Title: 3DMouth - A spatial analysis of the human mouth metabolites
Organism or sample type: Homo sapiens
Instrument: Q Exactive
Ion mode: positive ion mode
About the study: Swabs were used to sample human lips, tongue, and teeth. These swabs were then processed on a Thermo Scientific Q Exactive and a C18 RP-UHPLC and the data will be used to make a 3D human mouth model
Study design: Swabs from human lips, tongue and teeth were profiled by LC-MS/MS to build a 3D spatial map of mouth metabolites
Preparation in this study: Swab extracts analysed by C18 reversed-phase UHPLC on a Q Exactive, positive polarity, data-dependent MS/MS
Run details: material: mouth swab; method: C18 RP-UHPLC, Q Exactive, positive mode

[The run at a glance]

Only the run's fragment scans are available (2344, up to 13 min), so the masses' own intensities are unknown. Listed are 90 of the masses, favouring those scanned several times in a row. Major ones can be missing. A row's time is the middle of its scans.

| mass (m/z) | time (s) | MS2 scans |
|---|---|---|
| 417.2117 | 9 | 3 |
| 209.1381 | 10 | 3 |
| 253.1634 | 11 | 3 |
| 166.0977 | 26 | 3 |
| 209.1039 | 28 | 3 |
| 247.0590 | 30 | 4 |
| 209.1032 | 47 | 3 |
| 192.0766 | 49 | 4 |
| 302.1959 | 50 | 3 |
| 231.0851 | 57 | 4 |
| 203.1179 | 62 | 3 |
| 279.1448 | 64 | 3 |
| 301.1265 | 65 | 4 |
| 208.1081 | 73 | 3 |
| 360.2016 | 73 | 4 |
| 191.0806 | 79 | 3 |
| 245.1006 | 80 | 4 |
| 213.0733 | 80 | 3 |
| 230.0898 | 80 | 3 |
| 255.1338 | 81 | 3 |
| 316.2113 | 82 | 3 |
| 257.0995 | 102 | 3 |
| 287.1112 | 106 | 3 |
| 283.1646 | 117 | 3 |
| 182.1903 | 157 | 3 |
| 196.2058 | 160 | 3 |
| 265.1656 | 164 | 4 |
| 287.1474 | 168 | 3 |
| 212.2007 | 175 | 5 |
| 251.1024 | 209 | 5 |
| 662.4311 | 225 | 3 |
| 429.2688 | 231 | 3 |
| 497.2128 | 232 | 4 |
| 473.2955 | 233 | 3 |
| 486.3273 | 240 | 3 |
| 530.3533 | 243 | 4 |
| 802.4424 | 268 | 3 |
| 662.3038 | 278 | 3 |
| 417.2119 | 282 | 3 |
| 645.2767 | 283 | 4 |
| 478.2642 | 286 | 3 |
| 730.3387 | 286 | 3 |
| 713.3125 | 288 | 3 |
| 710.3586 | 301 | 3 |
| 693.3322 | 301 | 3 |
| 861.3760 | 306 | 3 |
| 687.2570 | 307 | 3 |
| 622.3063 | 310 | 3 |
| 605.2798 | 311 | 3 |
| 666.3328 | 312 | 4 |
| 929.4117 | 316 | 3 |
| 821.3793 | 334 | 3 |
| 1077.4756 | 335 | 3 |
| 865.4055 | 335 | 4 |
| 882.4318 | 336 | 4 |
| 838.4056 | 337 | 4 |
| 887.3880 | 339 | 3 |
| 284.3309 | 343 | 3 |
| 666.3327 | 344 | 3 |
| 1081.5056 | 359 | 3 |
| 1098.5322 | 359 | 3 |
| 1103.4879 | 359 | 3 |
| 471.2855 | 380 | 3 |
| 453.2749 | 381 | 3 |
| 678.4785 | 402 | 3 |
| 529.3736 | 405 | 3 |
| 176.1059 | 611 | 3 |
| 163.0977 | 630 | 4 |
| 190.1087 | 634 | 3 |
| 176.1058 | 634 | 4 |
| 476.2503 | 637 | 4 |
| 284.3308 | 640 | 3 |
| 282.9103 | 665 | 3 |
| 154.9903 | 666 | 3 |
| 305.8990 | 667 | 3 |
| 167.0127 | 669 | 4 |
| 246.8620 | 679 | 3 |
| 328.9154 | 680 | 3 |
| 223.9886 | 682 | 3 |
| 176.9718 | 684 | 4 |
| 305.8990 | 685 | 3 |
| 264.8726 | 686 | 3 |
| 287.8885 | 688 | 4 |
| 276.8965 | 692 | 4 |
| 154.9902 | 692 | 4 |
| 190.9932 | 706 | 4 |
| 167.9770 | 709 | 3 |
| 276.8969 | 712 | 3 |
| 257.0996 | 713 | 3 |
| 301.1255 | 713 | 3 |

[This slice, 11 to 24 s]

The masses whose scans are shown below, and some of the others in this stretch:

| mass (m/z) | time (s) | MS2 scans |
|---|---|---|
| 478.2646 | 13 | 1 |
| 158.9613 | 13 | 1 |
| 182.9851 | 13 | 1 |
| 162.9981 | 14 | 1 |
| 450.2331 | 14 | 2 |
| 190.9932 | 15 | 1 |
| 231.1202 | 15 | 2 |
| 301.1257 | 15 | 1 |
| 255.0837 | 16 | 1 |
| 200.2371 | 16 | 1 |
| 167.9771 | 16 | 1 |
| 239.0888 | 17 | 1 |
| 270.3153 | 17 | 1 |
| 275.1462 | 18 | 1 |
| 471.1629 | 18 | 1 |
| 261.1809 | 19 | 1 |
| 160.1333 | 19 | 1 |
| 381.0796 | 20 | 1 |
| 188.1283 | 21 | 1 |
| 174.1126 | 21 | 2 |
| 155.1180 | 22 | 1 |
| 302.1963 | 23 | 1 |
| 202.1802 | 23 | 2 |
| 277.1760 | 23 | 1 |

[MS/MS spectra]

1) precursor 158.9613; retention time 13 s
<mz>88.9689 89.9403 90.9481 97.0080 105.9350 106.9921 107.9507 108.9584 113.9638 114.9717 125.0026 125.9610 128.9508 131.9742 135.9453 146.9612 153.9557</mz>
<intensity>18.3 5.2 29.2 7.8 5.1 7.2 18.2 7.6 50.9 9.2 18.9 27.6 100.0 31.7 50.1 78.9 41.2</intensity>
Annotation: Likely salt cluster ion.

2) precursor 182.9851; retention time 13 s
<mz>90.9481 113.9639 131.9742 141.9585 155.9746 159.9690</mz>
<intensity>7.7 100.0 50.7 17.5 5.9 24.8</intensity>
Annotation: Likely inorganic or metal-containing ion.

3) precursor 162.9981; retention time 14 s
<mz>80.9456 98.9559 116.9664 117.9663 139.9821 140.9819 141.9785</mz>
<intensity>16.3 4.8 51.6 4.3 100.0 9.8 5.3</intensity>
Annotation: Likely inorganic or metal-containing ion.

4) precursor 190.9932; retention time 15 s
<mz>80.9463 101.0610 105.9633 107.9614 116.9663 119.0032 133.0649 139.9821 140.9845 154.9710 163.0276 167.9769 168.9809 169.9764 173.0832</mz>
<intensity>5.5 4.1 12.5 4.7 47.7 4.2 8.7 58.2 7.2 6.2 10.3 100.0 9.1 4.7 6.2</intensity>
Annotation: Likely inorganic or metal-containing ion.

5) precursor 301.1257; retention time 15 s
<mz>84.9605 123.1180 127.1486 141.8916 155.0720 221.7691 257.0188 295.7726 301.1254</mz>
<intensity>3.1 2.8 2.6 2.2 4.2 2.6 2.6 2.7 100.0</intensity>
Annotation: Ion formula probably C12H22NaO7+. A better scan would help confirm this.

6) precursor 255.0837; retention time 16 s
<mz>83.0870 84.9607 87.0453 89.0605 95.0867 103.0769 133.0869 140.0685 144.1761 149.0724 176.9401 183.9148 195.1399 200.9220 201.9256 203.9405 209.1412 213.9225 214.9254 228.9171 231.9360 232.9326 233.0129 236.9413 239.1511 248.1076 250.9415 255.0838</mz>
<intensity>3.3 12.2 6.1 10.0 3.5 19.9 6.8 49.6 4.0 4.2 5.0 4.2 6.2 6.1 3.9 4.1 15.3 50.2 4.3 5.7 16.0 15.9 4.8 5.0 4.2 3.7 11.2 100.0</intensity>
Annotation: Ion formula probably C10H16NaO6+. Another ion of the same compound would help confirm this. Some main peaks are unassigned, so the spectrum may be mixed.

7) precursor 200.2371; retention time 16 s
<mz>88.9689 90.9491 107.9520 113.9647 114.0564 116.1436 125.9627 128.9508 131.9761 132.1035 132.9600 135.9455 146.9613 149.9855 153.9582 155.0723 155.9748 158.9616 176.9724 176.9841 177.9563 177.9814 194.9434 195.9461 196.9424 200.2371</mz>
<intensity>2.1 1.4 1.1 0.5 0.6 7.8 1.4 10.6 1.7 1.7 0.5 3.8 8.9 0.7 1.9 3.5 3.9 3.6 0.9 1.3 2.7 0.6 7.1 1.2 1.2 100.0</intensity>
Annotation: Ion formula probably C13H30N+. A better scan would help confirm this.

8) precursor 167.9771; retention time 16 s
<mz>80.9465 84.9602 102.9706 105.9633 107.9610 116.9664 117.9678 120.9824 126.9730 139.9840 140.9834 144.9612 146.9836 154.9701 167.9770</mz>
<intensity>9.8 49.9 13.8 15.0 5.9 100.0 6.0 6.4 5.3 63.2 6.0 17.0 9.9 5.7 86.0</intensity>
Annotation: Likely inorganic or metal-containing ion.

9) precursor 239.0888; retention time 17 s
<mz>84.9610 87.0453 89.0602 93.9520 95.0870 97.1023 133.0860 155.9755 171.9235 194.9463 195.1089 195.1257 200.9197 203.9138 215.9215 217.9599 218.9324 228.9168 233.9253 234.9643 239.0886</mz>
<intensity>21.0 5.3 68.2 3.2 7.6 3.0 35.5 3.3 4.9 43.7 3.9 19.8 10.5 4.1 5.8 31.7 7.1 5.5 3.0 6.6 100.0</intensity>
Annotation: Ion formula probably C10H16NaO5+. Another ion of the same compound would help confirm this.

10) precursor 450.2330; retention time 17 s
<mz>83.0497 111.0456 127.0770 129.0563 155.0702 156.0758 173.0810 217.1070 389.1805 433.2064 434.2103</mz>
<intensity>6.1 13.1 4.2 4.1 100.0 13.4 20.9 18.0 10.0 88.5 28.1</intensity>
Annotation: [M+NH4]+ of C20H32O10, probably 1,4,7,14,17,20-hexaoxacyclohexacosane-8,13,21,26-tetrone, O=C1CCCCC(=O)OCCOCCOC(=O)CCCCC(=O)OCCOCCO1. Likely class: Carboxylic acids and derivatives.
Candidates for C20H32O10 [M+NH4]+, with the chance of each:
1,4,7,14,17,20-hexaoxacyclohexacosane-8,13,21,26-tetrone, O=C1CCCCC(=O)OCCOCCOC(=O)CCCCC(=O)OCCOCCO1, p=0.74
something else, p=0.26
Annotated peaks:
83.0497 C5H7O+
111.0456 C6H7O2+
127.0770 C7H11O2+
129.0563 C6H9O3+
173.0810 C8H13O4+
217.1070 C10H17O5+
389.1805 C18H29O9+ (C2H7NO lost)
433.2064 C20H33O10+ (NH3 lost)

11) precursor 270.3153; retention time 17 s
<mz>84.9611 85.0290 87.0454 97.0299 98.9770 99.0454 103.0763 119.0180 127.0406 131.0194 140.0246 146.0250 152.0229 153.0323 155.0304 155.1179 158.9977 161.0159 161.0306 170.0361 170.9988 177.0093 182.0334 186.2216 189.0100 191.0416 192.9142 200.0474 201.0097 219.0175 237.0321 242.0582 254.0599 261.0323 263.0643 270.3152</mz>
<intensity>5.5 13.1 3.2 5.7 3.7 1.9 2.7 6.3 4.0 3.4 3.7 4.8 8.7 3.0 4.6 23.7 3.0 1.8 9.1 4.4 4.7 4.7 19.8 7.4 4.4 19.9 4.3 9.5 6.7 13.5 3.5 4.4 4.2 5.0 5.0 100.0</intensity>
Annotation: Ion formula probably C18H40N+. A better scan would help confirm this.

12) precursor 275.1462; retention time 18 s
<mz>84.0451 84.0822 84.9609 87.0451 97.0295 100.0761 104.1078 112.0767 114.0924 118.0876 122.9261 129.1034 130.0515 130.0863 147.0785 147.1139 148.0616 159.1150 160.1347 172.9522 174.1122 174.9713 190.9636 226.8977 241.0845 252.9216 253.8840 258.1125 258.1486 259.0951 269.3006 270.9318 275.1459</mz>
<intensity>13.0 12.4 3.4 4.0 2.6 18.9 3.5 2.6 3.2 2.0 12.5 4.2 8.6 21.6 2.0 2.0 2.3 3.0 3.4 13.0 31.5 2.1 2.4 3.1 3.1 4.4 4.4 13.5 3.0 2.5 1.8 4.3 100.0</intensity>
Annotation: Small ions: 118.0876 C5H12NO2+, 104.1078 C5H14NO+, 84.0822 C5H10N+, 84.0451 C4H6NO+. Formula: undetermined. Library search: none.

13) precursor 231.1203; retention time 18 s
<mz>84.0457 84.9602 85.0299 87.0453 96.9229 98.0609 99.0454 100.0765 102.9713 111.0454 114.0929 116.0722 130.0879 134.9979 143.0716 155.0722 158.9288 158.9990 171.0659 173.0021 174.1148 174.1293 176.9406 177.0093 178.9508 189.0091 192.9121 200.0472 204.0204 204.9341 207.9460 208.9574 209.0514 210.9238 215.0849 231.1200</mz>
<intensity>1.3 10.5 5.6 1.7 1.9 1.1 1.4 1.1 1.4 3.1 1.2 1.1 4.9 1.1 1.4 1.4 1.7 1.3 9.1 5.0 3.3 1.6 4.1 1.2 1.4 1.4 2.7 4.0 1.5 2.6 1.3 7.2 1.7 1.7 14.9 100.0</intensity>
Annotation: Ion formula probably C9H20NaO5+. A better scan would help confirm this.

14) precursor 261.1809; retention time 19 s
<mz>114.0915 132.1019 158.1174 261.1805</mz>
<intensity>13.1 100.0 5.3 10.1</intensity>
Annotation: Ion formula probably C12H25N2O4+.
Annotated peaks:
114.0915 C6H12NO+
132.1019 C6H14NO2+
158.1174 C8H16NO2+
261.1805 C12H25N2O4+ (precursor)

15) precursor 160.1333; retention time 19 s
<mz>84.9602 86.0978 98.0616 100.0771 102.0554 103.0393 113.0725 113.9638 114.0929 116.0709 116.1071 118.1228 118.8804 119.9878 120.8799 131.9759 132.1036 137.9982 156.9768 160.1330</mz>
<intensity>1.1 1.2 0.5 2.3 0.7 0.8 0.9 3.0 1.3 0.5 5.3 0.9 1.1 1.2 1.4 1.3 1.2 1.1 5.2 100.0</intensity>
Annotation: Ion formula C8H18NO2+; adduct and structure open.

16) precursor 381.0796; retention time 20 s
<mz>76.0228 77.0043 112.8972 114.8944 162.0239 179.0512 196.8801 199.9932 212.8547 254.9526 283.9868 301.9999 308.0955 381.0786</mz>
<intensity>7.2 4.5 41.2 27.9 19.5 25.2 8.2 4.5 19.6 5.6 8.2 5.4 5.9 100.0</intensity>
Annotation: Likely inorganic or metal-containing ion.

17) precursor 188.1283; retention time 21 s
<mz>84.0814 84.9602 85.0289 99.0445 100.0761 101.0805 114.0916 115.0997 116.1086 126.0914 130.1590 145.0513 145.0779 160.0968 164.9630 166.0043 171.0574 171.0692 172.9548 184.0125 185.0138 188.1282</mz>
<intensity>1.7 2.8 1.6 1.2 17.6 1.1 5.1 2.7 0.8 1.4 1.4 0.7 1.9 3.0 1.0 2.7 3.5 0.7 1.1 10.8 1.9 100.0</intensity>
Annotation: Ion formula probably C9H18NO3+.
Annotated peaks:
84.0814 C5H10N+
85.0289 C4H5O2+
99.0445 C5H7O2+ (C4H11NO lost)
100.0761 C5H10NO+ (C4H8O2 lost)
114.0916 C6H12NO+ (C3H6O2 lost)
116.1086 C6H14NO+ (C3H4O2 lost)
126.0914 C7H12NO+ (C2H6O2 lost)
160.0968 C7H14NO3+ (C2H4 lost)
188.1282 C9H18NO3+ (precursor)

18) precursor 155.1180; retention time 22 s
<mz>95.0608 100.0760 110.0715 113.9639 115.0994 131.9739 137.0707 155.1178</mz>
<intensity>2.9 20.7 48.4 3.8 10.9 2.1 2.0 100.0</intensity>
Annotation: Ion C8H15N2O+, likely [M+H]+ of C8H14N2O; structure open.
Annotated peaks:
95.0608 C5H7N2+ (C3H8O lost)
100.0760 C5H10NO+ (C3H5N lost)
155.1178 C8H15N2O+ (precursor)

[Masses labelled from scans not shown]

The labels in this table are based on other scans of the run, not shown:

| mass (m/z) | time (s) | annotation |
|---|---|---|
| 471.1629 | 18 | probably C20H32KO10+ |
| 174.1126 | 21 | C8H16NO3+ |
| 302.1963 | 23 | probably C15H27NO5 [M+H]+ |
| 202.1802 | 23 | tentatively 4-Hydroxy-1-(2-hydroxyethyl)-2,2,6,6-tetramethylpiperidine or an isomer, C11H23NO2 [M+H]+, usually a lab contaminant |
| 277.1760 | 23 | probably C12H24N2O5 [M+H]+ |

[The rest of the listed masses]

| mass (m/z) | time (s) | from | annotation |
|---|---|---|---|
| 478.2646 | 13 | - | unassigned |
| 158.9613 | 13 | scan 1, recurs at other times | probably a salt cluster ion (perhaps background, or a peak's tail) |
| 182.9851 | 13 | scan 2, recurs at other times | probably an inorganic or metal-containing ion (perhaps background, or a peak's tail) |
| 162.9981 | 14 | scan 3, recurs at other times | probably an inorganic or metal-containing ion (perhaps background, or a peak's tail) |
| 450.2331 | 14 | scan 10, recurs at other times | likely 1,4,7,14,17,20-hexaoxacyclohexacosane-8,13,21,26-tetrone, C20H32O10 [M+NH4]+, usually a lab contaminant (perhaps background, or a peak's tail) |
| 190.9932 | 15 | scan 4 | probably an inorganic or metal-containing ion |
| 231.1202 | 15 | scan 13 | tentatively C9H20NaO5+ |
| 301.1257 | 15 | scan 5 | tentatively C12H22NaO7+ |
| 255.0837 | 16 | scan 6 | tentatively C10H16NaO6+ (the spectrum may be mixed) |
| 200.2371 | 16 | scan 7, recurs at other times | tentatively C13H30N+ (perhaps background, or a peak's tail) |
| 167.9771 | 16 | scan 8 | probably an inorganic or metal-containing ion |
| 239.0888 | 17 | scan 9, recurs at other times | tentatively C10H16NaO5+ (perhaps background, or a peak's tail) |
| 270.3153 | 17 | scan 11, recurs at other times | tentatively C18H40N+ (perhaps background, or a peak's tail) |
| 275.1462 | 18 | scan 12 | unassigned |
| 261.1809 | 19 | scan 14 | tentatively C12H25N2O4+ |
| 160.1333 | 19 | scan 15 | probably C8H18NO2+ |
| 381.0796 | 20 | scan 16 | probably an inorganic or metal-containing ion |
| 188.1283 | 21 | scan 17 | tentatively C9H18NO3+ |
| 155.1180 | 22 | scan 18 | probably C8H14N2O [M+H]+ |